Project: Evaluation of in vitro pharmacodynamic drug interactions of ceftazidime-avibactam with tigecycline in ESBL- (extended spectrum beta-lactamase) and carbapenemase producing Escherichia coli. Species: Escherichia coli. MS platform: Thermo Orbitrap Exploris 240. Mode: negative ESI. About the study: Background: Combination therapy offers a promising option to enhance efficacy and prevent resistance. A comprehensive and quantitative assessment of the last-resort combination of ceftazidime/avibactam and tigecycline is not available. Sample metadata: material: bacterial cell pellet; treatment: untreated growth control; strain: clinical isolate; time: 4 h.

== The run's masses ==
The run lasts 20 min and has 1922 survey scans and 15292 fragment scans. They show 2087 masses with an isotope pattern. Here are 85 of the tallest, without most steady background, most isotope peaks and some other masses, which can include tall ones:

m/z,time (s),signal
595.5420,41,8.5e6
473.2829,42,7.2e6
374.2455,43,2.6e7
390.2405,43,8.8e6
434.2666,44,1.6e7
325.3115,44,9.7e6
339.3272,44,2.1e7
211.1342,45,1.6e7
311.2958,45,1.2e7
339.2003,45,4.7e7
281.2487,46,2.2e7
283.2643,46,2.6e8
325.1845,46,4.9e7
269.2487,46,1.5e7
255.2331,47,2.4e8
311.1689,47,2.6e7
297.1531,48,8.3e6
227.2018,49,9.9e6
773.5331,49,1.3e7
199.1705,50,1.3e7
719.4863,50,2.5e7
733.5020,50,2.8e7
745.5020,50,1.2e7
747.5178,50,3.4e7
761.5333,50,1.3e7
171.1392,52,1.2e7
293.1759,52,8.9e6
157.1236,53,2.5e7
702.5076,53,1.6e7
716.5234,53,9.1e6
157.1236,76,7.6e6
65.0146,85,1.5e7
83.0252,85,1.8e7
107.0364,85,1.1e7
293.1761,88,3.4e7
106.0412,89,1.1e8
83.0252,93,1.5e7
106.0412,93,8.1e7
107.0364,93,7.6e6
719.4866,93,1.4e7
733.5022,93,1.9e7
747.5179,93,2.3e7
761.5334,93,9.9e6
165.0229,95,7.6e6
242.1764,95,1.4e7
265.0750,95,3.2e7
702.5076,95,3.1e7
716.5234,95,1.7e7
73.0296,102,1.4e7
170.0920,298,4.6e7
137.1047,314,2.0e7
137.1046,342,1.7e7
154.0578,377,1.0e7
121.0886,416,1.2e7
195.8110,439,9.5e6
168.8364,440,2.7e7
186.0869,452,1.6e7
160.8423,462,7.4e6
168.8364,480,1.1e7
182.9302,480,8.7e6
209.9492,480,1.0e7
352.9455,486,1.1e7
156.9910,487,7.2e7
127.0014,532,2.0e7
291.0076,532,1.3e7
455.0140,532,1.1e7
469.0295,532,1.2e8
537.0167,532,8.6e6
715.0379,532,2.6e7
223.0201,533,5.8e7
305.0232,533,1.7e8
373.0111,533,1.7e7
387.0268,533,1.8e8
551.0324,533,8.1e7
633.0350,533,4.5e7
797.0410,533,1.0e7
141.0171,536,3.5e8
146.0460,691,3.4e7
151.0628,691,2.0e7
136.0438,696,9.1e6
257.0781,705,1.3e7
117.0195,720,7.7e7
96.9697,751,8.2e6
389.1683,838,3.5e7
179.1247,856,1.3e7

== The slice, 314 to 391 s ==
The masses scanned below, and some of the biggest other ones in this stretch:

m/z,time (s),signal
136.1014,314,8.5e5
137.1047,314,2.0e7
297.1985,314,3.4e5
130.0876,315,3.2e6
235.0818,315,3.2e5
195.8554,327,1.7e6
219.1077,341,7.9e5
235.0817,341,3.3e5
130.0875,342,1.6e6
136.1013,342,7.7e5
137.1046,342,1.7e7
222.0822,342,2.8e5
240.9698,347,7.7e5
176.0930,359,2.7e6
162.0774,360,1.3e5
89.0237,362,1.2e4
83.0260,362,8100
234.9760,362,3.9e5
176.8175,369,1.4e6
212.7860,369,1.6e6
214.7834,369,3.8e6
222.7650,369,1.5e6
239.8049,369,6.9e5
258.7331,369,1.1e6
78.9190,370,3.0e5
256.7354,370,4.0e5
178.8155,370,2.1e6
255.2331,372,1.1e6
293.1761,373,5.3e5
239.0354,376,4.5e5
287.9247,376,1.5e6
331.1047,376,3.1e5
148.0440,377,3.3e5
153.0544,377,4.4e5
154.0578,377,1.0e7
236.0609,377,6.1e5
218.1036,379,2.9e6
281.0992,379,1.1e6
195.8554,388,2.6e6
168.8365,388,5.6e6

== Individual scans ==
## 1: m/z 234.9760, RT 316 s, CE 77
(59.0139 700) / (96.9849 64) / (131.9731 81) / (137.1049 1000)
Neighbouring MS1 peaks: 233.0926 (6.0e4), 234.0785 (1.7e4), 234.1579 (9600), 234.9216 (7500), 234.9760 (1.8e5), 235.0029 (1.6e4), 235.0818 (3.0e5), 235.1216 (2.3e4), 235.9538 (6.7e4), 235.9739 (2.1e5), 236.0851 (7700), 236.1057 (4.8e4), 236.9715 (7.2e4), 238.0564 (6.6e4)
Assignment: Likely inorganic or metal-containing ion. This scan alone may not settle the call. The spectrum may be mixed.

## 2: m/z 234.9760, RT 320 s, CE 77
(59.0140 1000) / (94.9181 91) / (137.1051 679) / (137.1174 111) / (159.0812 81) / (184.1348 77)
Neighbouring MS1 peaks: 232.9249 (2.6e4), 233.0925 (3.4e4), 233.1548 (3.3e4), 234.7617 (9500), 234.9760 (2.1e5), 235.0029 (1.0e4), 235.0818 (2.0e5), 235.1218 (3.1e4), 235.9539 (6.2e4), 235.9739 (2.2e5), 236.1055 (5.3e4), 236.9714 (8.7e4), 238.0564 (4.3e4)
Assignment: Likely inorganic or metal-containing ion. This scan alone may not settle the call. The spectrum may be mixed.

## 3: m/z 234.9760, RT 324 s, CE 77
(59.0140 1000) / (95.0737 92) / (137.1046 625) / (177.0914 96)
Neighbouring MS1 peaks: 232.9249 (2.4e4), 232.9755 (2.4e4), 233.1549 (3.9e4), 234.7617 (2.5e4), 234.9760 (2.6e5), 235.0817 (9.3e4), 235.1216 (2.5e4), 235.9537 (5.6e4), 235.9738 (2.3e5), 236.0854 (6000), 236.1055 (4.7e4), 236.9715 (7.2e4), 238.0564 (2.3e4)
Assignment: Likely inorganic or metal-containing ion. This scan alone may not settle the call.

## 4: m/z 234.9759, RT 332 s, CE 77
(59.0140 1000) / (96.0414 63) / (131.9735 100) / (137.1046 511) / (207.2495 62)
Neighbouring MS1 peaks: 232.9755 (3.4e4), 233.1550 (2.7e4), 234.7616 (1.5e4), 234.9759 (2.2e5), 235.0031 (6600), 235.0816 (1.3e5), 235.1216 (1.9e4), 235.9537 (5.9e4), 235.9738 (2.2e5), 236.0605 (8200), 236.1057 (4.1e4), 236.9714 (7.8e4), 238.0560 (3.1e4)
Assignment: Likely inorganic or metal-containing ion. This scan alone may not settle the call.

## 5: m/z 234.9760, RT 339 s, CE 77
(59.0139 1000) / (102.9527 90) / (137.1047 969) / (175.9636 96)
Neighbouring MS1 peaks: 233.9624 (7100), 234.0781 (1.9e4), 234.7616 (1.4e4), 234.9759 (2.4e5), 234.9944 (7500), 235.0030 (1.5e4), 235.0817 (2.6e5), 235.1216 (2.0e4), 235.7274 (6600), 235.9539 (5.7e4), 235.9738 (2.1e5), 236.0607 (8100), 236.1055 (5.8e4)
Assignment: Likely inorganic or metal-containing ion. This scan alone may not settle the call. The spectrum may be mixed.

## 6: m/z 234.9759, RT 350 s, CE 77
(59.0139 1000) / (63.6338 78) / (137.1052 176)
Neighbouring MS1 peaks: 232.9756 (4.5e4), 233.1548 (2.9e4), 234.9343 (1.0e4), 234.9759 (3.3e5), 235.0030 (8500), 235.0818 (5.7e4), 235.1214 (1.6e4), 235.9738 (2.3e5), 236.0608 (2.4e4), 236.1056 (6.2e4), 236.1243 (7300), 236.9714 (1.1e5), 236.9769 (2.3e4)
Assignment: Likely inorganic or metal-containing ion. This scan alone may not settle the call.

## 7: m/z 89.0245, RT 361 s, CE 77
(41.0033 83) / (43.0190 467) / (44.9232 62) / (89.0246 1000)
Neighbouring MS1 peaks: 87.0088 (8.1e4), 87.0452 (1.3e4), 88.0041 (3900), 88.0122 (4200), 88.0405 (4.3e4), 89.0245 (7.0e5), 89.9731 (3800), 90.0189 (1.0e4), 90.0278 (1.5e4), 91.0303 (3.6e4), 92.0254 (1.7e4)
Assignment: The ion is C3H5O3-.
Peaks: 89.0246 = C3H5O3- (precursor) | 43.0190 = C2H3O- (loss of CH2O2) | 41.0033 = C2HO- (loss of CH4O2)

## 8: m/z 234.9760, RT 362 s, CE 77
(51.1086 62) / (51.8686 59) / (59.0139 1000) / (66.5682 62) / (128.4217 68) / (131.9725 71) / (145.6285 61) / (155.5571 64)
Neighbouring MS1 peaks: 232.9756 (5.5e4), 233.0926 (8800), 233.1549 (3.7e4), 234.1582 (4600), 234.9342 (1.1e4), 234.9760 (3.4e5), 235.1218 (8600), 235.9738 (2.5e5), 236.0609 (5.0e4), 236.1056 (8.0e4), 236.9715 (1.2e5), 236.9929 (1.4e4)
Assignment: Likely inorganic or metal-containing ion. This scan alone may not settle the call.

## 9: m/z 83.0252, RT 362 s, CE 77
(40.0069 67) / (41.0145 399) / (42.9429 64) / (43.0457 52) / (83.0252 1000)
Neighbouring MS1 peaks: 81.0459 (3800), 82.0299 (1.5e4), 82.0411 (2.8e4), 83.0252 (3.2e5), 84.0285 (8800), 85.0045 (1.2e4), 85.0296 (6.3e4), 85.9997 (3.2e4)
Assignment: The ion is C3H3N2O-.

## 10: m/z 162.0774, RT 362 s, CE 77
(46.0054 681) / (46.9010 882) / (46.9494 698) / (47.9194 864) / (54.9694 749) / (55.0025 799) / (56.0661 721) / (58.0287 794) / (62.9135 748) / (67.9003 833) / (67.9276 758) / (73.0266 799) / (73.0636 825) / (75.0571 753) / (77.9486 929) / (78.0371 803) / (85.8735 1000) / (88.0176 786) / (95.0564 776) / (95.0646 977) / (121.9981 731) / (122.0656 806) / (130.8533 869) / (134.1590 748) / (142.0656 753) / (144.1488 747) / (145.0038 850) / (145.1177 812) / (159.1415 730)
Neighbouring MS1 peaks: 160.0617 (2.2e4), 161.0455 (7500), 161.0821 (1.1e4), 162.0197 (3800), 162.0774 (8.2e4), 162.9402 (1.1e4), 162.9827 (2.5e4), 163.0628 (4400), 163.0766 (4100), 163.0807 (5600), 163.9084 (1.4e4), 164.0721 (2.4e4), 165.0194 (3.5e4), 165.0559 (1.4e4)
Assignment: Ion formula probably C6H12NO4-. Some main peaks are unassigned, so the spectrum may be mixed.

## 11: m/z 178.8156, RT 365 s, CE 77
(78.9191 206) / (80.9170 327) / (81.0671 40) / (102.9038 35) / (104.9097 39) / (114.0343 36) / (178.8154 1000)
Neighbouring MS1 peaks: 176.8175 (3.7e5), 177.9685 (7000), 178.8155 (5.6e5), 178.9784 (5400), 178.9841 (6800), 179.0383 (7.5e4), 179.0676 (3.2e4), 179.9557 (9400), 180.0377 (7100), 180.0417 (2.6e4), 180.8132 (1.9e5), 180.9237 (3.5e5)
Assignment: Likely inorganic or metal-containing ion.

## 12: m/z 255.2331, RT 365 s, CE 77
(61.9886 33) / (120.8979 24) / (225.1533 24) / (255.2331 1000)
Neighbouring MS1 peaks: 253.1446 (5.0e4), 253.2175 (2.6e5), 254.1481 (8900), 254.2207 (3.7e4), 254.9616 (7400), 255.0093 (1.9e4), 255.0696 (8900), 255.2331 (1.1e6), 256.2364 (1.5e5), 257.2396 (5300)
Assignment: The ion is C16H31O2-.

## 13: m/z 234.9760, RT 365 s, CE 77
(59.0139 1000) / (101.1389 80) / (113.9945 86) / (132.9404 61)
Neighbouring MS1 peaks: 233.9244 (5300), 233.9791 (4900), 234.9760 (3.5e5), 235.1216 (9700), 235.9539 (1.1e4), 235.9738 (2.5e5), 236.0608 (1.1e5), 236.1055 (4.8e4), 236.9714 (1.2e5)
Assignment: Likely inorganic or metal-containing ion. This scan alone may not settle the call.

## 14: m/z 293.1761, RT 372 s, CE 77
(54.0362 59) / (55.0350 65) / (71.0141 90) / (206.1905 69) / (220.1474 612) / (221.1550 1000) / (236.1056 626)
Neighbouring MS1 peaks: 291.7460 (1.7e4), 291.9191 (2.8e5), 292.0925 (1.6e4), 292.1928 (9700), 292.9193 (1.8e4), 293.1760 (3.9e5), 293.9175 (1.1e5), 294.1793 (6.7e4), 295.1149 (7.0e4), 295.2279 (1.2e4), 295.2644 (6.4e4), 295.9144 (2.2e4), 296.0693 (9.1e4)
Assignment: Formula only (level 4): ion C17H25O4-; adduct uncertain.
Peaks: 236.1056 = C13H16O4-• | 221.1550 = C14H21O2- (loss of C3H4O2) | 220.1474 = C14H20O2-• | 71.0141 = C3H3O2-

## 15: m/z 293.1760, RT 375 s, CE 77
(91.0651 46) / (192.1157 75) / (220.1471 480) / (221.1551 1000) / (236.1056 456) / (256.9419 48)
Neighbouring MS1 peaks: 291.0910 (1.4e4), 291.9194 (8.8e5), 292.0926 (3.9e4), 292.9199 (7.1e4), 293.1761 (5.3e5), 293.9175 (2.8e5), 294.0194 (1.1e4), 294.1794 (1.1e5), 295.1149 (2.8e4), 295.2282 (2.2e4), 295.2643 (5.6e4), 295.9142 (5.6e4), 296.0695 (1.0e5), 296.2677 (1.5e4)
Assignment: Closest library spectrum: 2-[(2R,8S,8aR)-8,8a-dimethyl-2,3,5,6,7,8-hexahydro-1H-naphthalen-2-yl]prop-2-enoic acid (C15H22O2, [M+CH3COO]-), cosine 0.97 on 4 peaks; too weak to name it. Formula candidates: C17H25O4-, score 0.88.

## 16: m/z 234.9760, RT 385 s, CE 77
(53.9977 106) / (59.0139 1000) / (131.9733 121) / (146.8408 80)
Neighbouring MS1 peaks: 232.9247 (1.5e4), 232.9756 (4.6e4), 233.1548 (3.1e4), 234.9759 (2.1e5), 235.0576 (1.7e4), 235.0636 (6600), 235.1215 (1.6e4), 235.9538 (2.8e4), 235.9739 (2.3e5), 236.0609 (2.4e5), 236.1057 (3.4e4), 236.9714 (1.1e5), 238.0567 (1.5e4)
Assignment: Likely inorganic or metal-containing ion. This scan alone may not settle the call.

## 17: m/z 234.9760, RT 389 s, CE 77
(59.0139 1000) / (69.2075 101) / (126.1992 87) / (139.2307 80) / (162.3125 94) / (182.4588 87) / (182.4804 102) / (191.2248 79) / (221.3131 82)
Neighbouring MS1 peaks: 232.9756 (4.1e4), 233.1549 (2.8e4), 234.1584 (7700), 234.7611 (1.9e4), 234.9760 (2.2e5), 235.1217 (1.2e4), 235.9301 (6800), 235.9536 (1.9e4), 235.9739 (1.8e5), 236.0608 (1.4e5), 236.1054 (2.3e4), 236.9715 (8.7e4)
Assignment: Likely inorganic or metal-containing ion. This scan alone may not settle the call.

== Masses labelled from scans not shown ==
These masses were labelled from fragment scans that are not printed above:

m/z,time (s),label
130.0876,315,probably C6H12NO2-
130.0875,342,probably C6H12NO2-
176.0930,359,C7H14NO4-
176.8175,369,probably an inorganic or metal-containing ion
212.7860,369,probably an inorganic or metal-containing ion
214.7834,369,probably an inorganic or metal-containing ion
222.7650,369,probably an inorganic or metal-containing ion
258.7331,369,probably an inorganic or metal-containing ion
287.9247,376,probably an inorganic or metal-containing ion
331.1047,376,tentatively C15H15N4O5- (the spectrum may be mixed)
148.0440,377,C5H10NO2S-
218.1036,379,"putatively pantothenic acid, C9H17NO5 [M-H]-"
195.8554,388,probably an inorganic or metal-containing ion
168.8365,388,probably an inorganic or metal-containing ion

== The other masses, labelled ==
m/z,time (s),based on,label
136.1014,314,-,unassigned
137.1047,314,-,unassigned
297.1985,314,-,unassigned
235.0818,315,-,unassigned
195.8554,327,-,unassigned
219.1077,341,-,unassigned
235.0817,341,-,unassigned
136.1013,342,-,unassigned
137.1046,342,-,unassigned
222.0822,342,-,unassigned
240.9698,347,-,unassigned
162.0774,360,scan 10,tentatively C6H12NO4- (the spectrum may be mixed)
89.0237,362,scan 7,C3H5O3-
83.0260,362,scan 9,C3H3N2O-
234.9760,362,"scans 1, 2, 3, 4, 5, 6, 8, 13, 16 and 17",probably an inorganic or metal-containing ion
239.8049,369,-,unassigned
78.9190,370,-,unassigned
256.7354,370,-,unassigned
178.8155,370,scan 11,probably an inorganic or metal-containing ion
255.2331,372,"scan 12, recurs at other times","probably C16H31O2- (perhaps background, or a peak's tail)"
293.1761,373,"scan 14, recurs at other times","C17H25O4- (perhaps background, or a peak's tail)"
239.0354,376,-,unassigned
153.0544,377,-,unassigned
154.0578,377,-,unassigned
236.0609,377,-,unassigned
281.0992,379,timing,probably [M+NO3]- of the molecule that gives 218.1036 (putatively pantothenic acid)

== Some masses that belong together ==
- At 379 s, 2 masses probably come from one molecule, putatively pantothenic acid (C9H17NO5): 218.1036 [M-H]- and 281.0992 [M+NO3]-.